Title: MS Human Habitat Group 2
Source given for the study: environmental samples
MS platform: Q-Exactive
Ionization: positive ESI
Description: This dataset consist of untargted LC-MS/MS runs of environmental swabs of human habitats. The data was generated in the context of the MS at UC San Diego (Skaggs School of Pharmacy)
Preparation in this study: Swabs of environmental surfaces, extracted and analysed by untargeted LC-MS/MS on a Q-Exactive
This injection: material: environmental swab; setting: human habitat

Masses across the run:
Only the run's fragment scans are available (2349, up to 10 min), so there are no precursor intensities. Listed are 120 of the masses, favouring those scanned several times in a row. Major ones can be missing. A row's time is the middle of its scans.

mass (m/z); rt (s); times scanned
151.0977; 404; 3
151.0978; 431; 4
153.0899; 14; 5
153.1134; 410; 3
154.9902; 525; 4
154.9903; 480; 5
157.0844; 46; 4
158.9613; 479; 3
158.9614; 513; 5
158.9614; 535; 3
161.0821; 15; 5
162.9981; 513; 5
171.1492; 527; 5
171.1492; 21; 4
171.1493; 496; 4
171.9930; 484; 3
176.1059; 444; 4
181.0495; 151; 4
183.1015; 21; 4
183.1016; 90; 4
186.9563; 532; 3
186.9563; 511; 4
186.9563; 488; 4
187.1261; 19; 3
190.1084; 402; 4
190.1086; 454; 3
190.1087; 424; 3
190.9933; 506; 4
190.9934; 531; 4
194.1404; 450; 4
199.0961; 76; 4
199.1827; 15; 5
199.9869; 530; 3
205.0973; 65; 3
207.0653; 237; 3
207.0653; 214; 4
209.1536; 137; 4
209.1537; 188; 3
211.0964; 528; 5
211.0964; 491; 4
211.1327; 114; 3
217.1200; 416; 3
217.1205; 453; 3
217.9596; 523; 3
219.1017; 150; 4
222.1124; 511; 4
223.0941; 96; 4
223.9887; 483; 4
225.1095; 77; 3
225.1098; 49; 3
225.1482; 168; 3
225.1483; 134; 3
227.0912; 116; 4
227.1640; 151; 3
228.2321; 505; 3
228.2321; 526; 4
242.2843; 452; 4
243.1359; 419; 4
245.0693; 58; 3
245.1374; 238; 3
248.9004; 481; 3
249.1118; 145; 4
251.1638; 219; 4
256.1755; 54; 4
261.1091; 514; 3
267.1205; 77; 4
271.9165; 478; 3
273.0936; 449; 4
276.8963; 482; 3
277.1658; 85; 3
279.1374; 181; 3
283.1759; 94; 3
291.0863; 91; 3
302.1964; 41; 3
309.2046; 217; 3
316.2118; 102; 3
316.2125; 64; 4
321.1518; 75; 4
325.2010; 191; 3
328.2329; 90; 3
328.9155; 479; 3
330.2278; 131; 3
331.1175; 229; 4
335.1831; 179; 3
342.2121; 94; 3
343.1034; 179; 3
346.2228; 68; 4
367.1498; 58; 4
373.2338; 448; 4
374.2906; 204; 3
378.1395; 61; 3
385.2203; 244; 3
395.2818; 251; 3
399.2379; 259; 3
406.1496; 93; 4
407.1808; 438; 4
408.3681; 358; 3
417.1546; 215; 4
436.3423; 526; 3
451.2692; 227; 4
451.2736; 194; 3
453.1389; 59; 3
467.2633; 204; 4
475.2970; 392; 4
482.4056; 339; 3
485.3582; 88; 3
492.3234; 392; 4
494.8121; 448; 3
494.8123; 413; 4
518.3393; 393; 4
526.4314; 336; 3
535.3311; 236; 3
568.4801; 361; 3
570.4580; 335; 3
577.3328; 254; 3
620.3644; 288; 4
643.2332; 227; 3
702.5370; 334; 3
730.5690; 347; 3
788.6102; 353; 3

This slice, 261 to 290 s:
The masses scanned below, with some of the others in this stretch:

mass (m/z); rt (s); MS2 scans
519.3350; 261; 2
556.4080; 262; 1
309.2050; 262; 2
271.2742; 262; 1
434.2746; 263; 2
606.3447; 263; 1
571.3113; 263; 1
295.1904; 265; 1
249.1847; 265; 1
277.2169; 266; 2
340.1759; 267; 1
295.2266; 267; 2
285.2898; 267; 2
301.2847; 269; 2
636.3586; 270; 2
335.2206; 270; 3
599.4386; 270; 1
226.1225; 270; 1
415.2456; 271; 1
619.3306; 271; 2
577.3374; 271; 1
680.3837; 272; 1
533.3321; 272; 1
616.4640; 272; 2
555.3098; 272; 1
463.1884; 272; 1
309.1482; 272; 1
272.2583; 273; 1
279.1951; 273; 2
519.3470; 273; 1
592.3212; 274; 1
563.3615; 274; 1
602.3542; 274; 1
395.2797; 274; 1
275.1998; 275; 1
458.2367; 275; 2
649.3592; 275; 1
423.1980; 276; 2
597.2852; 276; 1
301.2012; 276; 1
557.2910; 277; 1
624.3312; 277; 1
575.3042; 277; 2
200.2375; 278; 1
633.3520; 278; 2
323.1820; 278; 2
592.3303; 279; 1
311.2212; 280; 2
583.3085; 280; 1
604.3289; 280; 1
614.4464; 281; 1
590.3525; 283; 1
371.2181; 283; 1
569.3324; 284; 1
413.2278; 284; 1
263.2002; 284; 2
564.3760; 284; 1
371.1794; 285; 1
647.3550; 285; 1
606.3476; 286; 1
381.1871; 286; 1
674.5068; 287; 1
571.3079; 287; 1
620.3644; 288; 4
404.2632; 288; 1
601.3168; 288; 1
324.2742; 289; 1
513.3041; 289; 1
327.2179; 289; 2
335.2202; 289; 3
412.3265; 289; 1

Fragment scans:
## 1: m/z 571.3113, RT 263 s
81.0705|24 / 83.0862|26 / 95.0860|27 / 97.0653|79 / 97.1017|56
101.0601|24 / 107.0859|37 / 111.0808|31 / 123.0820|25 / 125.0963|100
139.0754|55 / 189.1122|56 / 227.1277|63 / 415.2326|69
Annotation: Likely formula C29H46O11 ([M+H]+, ion C29H47O11+). (p = 0.75).
Peaks:
81.0705: C6H9+
83.0862: C6H11+
95.0860: C7H11+
97.0653: C6H9O+
97.1017: C7H13+
101.0601: C5H9O2+
107.0859: C8H11+
111.0808: C7H11O+
139.0754: C8H11O2+
189.1122: C9H17O4+
227.1277: C12H19O4+
415.2326: C21H35O8+

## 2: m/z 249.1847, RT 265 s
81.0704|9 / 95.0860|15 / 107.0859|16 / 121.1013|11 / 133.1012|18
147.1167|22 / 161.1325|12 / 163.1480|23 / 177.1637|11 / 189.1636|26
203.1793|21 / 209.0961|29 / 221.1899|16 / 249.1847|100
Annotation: Ion formula C16H25O2+; adduct and structure open. (p = 1.00).
Peaks:
81.0704: C6H9+
95.0860: C7H11+
107.0859: C8H11+
121.1013: C9H13+
133.1012: C10H13+
147.1167: C11H15+
161.1325: C12H17+
163.1480: C12H19+
177.1637: C13H21+
189.1636: C14H21+
203.1793: C15H23+
221.1899: C15H25O+
249.1847: C16H25O2+ precursor

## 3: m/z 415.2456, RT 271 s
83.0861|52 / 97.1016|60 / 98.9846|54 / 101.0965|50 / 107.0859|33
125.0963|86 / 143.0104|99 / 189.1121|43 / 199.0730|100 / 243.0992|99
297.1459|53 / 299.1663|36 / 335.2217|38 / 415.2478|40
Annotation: [M+H]+ of C18H39O8P; probably bis(2-butoxyethyl) 2-(3-hydroxybutoxy)ethyl phosphate, CCCCOCCOP(=O)(OCCOCCCC)OCCOCCC(C)O or a near isomer. (p = 0.77). Likely class: Organic phosphoric acids and derivatives.
Peaks:
83.0861: C6H11+
97.1016: C7H13+
98.9846: H4O4P+
101.0965: C6H13O+
107.0859: C8H11+
143.0104: C2H8O5P+
189.1121: C9H17O4+
199.0730: C6H16O5P+
243.0992: C8H20O6P+
297.1459: C12H26O6P+
415.2478: C18H40O8P+ precursor
Structure candidates for C18H39O8P [M+H]+, most likely first:
bis(2-butoxyethyl) 2-(3-hydroxybutoxy)ethyl phosphate, CCCCOCCOP(=O)(OCCOCCCC)OCCOCCC(C)O 0.18
bis(2-butoxyethyl) 2-(4-hydroxybutoxy)ethyl phosphate, CCCCOCCOP(=O)(OCCOCCCC)OCCOCCCCO 0.11
none of these 0.71

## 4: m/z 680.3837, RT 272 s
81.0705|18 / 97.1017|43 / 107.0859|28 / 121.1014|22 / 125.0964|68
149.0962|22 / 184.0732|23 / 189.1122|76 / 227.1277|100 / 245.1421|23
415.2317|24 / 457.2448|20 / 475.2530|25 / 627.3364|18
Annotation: Ion formula probably C32H58NO14+. This scan alone may not settle the call. (p = 0.87).
Peaks:
81.0705: C6H9+
97.1017: C7H13+
107.0859: C8H11+
121.1014: C9H13+
149.0962: C10H13O+
189.1122: C9H17O4+
227.1277: C12H19O4+
245.1421: C15H19NO2+•
415.2317: C21H35O8+
457.2448: C23H37O9+
475.2530: C23H39O10+
627.3364: C32H51O12+

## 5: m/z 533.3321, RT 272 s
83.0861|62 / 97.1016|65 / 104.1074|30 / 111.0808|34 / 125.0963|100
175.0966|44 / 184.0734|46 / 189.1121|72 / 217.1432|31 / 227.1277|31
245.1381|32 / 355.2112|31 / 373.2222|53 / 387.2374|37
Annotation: Fragments with one fitting formula: 111.0808 C7H11O+, 104.1074 C5H14NO+, 97.1016 C7H13+, 83.0861 C6H11+. Commonly read as 104.1074 (choline), though other structures fit.

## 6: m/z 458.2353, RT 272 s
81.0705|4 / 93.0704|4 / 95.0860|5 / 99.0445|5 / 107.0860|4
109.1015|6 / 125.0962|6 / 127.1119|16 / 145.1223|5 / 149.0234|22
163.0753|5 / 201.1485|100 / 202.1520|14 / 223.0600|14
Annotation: Fragments with one fitting formula: 145.1223 C8H17O2+, 127.1119 C8H15O+, 109.1015 C8H13+, 99.0445 C5H7O2+. Tentative formulas, best first: C20H37NNaO9+ 0.09.

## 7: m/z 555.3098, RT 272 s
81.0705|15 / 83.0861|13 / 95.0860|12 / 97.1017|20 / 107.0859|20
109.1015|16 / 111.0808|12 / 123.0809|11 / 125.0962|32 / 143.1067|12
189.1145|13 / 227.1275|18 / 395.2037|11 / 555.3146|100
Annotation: Fragments with one fitting formula: 143.1067 C8H15O2+, 111.0808 C7H11O+, 109.1015 C8H13+, 107.0859 C8H11+, 97.1017 C7H13+, 95.0860 C7H11+, 83.0861 C6H11+, 81.0705 C6H9+. Tentative formulas, best first: C28H47N2O7S+ 0.22.

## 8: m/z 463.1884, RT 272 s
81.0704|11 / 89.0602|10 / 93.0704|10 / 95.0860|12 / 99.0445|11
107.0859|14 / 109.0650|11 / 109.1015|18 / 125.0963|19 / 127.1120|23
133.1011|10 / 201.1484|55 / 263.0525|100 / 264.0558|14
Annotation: Fragments with one fitting formula: 133.1011 C10H13+, 127.1120 C8H15O+, 109.1015 C8H13+, 109.0650 C7H9O+, 107.0859 C8H11+, 99.0445 C5H7O2+, 95.0860 C7H11+, 93.0704 C7H9+, 89.0602 C4H9O2+, 81.0704 C6H9+.

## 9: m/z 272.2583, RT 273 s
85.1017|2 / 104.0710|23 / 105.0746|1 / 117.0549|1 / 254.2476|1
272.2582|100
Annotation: [M+H]+ of C16H33NO2; probably 2-(Dodecyldimethylammonio)acetate, CCCCCCCCCCCC[N+](C)(C)CC(=O)[O-] or a near isomer. (p = 0.79).
Peaks:
85.1017: C6H13+
104.0710: C4H10NO2+
254.2476: C16H32NO+
272.2582: C16H34NO2+ precursor

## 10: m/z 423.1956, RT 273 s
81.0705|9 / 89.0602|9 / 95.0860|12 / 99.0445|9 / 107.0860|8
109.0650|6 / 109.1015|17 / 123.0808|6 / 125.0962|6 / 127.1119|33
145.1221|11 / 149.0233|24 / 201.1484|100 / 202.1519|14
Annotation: Tentative formulas, best first: C29H27O3+ 0.69. If C29H27O3+: fragments: 149.0233 C8H5O3+, 127.1119 C8H15O+, 109.1015 C8H13+, 109.0650 C7H9O+, 107.0860 C8H11+, 99.0445 C5H7O2+, 95.0860 C7H11+, 81.0705 C6H9+.

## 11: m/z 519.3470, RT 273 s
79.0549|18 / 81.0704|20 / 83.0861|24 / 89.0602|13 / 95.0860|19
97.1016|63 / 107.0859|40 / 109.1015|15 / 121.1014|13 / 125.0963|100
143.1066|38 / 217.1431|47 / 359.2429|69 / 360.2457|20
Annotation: Fragments with one fitting formula: 143.1066 C8H15O2+, 121.1014 C9H13+, 109.1015 C8H13+, 107.0859 C8H11+, 97.1016 C7H13+, 95.0860 C7H11+, 89.0602 C4H9O2+, 83.0861 C6H11+, 81.0704 C6H9+, 79.0549 C6H7+. Tentative formulas, best first: C26H51N2O6S+ 0.10.

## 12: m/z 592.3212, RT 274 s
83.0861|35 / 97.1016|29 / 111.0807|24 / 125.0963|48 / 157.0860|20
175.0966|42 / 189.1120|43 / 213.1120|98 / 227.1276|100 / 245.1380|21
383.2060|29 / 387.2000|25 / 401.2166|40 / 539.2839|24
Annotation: Fragments with one fitting formula: 157.0860 C8H13O3+, 111.0807 C7H11O+, 97.1016 C7H13+, 83.0861 C6H11+.

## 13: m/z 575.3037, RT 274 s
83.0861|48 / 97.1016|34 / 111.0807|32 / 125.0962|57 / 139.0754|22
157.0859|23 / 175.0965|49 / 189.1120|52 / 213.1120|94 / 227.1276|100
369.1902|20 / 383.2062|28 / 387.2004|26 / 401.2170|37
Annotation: Ion formula probably C28H47O12+.
Peaks:
83.0861: C6H11+
97.1016: C7H13+
111.0807: C7H11O+
139.0754: C8H11O2+
157.0859: C8H13O3+
175.0965: C8H15O4+
189.1120: C9H17O4+
213.1120: C11H17O4+
227.1276: C12H19O4+
369.1902: C19H29O7+
383.2062: C20H31O7+
387.2004: C19H31O8+
401.2170: C20H33O8+

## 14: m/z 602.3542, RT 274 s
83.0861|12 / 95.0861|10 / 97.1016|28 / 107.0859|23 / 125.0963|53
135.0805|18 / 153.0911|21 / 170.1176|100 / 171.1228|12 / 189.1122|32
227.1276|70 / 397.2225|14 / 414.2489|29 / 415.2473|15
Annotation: Ion formula probably C30H52NO11+. (p = 0.67).
Peaks:
83.0861: C6H11+
95.0861: C7H11+
97.1016: C7H13+
107.0859: C8H11+
135.0805: C9H11O+
153.0911: C9H13O2+
170.1176: C9H16NO2+
189.1122: C9H17O4+
227.1276: C12H19O4+
397.2225: C21H33O7+
414.2489: C21H36NO7+

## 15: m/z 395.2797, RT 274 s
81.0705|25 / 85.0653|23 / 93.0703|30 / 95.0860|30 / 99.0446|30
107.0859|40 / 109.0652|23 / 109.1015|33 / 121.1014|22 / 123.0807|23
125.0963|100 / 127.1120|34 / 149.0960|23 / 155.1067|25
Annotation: Tentative formulas, best first: C23H39O5+ 0.89. If C23H39O5+: fragment formulas: 155.1067 C9H15O2+, 149.0960 C10H13O+, 127.1120 C8H15O+, 121.1014 C9H13+, 109.1015 C8H13+, 109.0652 C7H9O+, 107.0859 C8H11+, 99.0446 C5H7O2+, 95.0860 C7H11+, 93.0703 C7H9+, 85.0653 C5H9O+, 81.0705 C6H9+. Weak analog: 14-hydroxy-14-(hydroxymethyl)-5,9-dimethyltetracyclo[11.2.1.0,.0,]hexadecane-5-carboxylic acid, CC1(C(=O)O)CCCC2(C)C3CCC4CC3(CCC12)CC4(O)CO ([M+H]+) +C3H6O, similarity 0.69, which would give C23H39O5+.

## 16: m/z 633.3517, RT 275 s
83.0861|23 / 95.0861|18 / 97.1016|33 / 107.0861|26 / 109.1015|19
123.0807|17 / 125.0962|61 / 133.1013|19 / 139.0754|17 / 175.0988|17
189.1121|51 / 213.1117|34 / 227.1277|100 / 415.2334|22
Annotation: Fragments with one fitting formula: 133.1013 C10H13+, 109.1015 C8H13+, 107.0861 C8H11+, 97.1016 C7H13+, 95.0861 C7H11+, 83.0861 C6H11+.

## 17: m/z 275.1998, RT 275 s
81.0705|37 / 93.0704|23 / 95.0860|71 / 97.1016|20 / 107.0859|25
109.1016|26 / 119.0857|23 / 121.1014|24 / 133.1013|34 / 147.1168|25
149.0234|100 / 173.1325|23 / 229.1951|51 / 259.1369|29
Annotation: Neutral losses: CH2O2 to 229.1951. Fragments with one fitting formula: 173.1325 C13H17+, 147.1168 C11H15+, 133.1013 C10H13+, 121.1014 C9H13+, 119.0857 C9H11+, 109.1016 C8H13+, 107.0859 C8H11+, 97.1016 C7H13+, 95.0860 C7H11+, 93.0704 C7H9+, 81.0705 C6H9+.

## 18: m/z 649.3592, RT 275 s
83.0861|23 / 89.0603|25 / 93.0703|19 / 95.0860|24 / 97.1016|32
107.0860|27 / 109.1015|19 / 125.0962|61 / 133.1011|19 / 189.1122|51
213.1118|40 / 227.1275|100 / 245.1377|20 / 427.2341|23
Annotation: Tentative formulas, best first: C35H53O11+ 0.56. Top candidate: [M+H]+ of C35H52O11. If C35H53O11+: peaks explained: 427.2341 C22H35O8+, 245.1377 C12H21O5+, 227.1275 C12H19O4+, 213.1118 C11H17O4+, 189.1122 C9H17O4+, 133.1011 C10H13+, 109.1015 C8H13+, 107.0860 C8H11+, 97.1016 C7H13+, 95.0860 C7H11+, 93.0703 C7H9+, 89.0603 C4H9O2+, 83.0861 C6H11+.

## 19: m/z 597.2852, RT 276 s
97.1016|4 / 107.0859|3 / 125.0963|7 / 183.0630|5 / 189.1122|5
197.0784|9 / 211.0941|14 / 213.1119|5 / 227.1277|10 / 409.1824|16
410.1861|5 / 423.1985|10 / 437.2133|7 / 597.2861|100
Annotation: Ion formula probably C28H46NaO12+.
Peaks:
97.1016: C7H13+
107.0859: C8H11+
183.0630: C7H12NaO4+
189.1122: C9H17O4+
197.0784: C8H14NaO4+
211.0941: C9H16NaO4+
213.1119: C11H17O4+
227.1277: C12H19O4+
409.1824: C19H30NaO8+
423.1985: C20H32NaO8+
437.2133: C21H34NaO8+
597.2861: C28H46NaO12+ precursor

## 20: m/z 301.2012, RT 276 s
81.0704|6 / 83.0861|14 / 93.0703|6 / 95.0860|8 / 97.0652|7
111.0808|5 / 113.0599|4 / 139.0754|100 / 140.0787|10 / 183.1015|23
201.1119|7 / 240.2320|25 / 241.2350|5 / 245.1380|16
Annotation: Ion formula probably C16H29O5+. This ion alone may not settle the call. (p = 0.84).
Peaks:
81.0704: C6H9+
83.0861: C6H11+
93.0703: C7H9+
95.0860: C7H11+
97.0652: C6H9O+
111.0808: C7H11O+
113.0599: C6H9O2+
139.0754: C8H11O2+
183.1015: C10H15O3+
201.1119: C10H17O4+
245.1380: C12H21O5+

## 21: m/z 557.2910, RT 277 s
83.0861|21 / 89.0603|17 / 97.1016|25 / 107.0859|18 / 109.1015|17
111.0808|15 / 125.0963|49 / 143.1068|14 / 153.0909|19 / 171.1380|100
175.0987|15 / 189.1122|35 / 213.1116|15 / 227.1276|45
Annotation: Fragments with one fitting formula: 171.1380 C10H19O2+, 143.1068 C8H15O2+, 111.0808 C7H11O+, 109.1015 C8H13+, 107.0859 C8H11+, 97.1016 C7H13+, 89.0603 C4H9O2+, 83.0861 C6H11+. Commonly read as 89.0603 (polyethylene glycol unit), though other structures fit. Tentative formulas, best first: C35H41O6+ 0.30.

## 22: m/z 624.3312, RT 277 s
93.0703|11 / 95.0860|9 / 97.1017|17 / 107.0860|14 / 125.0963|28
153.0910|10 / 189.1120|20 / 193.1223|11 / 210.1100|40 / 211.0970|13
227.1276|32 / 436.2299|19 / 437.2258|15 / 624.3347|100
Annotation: Fragments with one fitting formula: 107.0860 C8H11+, 97.1017 C7H13+, 95.0860 C7H11+, 93.0703 C7H9+.

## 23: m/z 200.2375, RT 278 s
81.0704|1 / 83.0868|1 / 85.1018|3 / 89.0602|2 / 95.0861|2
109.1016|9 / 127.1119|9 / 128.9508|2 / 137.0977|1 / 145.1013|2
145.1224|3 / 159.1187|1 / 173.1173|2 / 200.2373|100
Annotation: Ion formula probably C13H30N+.

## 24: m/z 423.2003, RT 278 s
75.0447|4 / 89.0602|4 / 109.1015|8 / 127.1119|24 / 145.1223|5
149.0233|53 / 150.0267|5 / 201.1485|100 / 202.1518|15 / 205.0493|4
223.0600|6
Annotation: Tentative formulas, best first: C22H31O8+ 0.50. Top candidate: [M+H]+ of C22H30O8. If C22H31O8+: assigned product ions: 223.0600 C11H11O5+, 205.0493 C11H9O4+, 201.1485 C11H21O3+, 149.0233 C8H5O3+, 145.1223 C8H17O2+, 127.1119 C8H15O+, 109.1015 C8H13+, 89.0602 C4H9O2+.

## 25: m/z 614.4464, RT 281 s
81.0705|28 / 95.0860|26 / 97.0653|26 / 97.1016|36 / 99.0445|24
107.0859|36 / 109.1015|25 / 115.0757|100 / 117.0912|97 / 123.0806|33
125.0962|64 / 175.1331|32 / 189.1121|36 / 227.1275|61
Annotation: Ion formula probably C30H64NO11+. This ion alone may not settle the call. (p = 0.50).
Peaks:
81.0705: C6H9+
95.0860: C7H11+
97.0653: C6H9O+
97.1016: C7H13+
99.0445: C5H7O2+
107.0859: C8H11+
109.1015: C8H13+
115.0757: C6H11O2+
117.0912: C6H13O2+
175.1331: C9H19O3+
189.1121: C9H17O4+
227.1275: C12H19O4+

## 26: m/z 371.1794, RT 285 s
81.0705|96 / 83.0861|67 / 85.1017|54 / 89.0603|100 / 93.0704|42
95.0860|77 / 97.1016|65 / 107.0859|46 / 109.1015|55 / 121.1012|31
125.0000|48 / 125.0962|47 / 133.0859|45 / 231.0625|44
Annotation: Fragments with one fitting formula: 133.0859 C6H13O3+, 121.1012 C9H13+, 109.1015 C8H13+, 107.0859 C8H11+, 97.1016 C7H13+, 95.0860 C7H11+, 93.0704 C7H9+, 89.0603 C4H9O2+, 85.1017 C6H13+, 83.0861 C6H11+, 81.0705 C6H9+. Commonly read as 133.0859 (polyethylene glycol unit), 89.0603 (polyethylene glycol unit), though other structures fit.

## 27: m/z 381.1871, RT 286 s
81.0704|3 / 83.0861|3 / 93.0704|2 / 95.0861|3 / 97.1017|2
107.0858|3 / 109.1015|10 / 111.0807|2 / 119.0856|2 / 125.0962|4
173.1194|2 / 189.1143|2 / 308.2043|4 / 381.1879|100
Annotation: Likely formula C18H30O7 ([M+Na]+, ion C18H30NaO7+). This ion alone may not settle the call. (p = 0.84).
Peaks:
81.0704: C6H9+
83.0861: C6H11+
93.0704: C7H9+
95.0861: C7H11+
97.1017: C7H13+
107.0858: C8H11+
109.1015: C8H13+
111.0807: C7H11O+
119.0856: C9H11+
381.1879: C18H30NaO7+ precursor

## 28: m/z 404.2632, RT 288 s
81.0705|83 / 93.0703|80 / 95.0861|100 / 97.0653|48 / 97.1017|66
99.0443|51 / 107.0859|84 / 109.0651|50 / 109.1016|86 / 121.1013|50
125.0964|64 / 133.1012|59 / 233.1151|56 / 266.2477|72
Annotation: Tentative formulas, best first: C20H38NO7+ 0.53. If C20H38NO7+: fragment formulas: 266.2477 C17H32NO+, 133.1012 C10H13+, 121.1013 C9H13+, 109.1016 C8H13+, 109.0651 C7H9O+, 107.0859 C8H11+, 99.0443 C5H7O2+, 97.1017 C7H13+, 97.0653 C6H9O+, 95.0861 C7H11+, 93.0703 C7H9+, 81.0705 C6H9+. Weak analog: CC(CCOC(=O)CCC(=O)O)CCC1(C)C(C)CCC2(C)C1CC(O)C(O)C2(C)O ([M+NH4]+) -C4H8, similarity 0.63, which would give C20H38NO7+.

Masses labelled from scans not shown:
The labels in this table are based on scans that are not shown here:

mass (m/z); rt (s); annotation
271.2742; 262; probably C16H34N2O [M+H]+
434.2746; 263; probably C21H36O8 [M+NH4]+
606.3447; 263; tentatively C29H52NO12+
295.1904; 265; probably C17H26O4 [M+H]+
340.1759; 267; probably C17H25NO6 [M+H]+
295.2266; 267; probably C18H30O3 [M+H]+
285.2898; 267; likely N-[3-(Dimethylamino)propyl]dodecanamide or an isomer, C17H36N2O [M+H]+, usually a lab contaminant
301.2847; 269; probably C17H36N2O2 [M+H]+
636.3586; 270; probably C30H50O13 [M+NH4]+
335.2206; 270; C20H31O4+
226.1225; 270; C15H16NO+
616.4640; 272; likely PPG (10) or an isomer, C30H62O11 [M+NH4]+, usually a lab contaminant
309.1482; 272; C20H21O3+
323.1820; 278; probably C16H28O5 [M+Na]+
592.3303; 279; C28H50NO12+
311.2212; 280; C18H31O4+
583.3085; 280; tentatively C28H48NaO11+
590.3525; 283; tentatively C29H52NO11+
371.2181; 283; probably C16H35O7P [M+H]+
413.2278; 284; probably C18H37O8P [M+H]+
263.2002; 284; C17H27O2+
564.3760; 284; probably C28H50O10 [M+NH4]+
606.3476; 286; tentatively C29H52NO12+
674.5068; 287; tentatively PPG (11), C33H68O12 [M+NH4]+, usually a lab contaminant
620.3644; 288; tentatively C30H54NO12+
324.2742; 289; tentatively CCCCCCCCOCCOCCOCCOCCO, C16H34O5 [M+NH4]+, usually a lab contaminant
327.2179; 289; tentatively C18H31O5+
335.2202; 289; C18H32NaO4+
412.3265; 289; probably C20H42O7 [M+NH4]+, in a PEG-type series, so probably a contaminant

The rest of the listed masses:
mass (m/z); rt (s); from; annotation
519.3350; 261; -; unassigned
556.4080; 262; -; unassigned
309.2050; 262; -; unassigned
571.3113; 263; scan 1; probably C29H46O11 [M+H]+
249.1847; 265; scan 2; C16H25O2+
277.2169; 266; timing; probably [M+H-H2O]+ of the molecule that gives 295.2266 (C18H30O3)
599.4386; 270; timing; probably [M+H]+ of the molecule that gives 616.4640 (likely PPG (10) or an isomer), usually a lab contaminant
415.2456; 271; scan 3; likely bis(2-butoxyethyl) 2-(3-hydroxybutoxy)ethyl phosphate or an isomer, C18H39O8P [M+H]+, usually a lab contaminant
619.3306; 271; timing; probably [M+H]+ of the molecule that gives 636.3586 (C30H50O13)
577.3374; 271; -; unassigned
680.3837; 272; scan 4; tentatively C32H58NO14+
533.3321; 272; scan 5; unassigned
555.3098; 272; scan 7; unassigned
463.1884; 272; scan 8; unassigned
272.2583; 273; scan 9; likely 2-(Dodecyldimethylammonio)acetate or an isomer, C16H33NO2 [M+H]+, usually a lab contaminant
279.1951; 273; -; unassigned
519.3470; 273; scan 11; unassigned
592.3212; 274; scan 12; unassigned
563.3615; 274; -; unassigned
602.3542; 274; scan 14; tentatively C30H52NO11+
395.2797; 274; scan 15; unassigned
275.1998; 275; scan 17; unassigned
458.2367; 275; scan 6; unassigned
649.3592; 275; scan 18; unassigned
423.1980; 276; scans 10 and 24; unassigned
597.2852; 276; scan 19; tentatively C28H46NaO12+
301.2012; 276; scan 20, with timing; probably [M+H]+ of the molecule that gives 323.1820 (C16H28O5)
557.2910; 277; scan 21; unassigned
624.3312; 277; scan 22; unassigned
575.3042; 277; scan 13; tentatively C28H47O12+
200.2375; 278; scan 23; tentatively C13H30N+
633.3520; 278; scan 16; unassigned
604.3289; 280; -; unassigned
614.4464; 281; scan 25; tentatively C30H64NO11+
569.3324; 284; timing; probably [M+Na]+ of the molecule that gives 564.3760 (C28H50O10)
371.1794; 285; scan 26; unassigned
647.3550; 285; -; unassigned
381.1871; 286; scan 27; probably C18H30O7 [M+Na]+
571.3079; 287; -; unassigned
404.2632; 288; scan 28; unassigned
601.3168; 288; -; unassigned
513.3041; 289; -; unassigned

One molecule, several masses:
- At 267 s, 2 masses probably come from one molecule, C18H30O3: 295.2266 [M+H]+ and 277.2169 [M+H-H2O]+.
- At 270 s, 2 masses probably come from one molecule, C30H50O13: 636.3586 [M+NH4]+ and 619.3306 [M+H]+.
- At 272 s, 2 masses probably come from one molecule, likely PPG (10) or an isomer (C30H62O11), usually a lab contaminant: 616.4640 [M+NH4]+ and 599.4386 [M+H]+.
- At 278 s, 2 masses probably come from one molecule, C16H28O5: 323.1820 [M+Na]+ and 301.2012 [M+H]+.
- At 284 s, 2 masses probably come from one molecule, C28H50O10: 564.3760 [M+NH4]+ and 569.3324 [M+Na]+.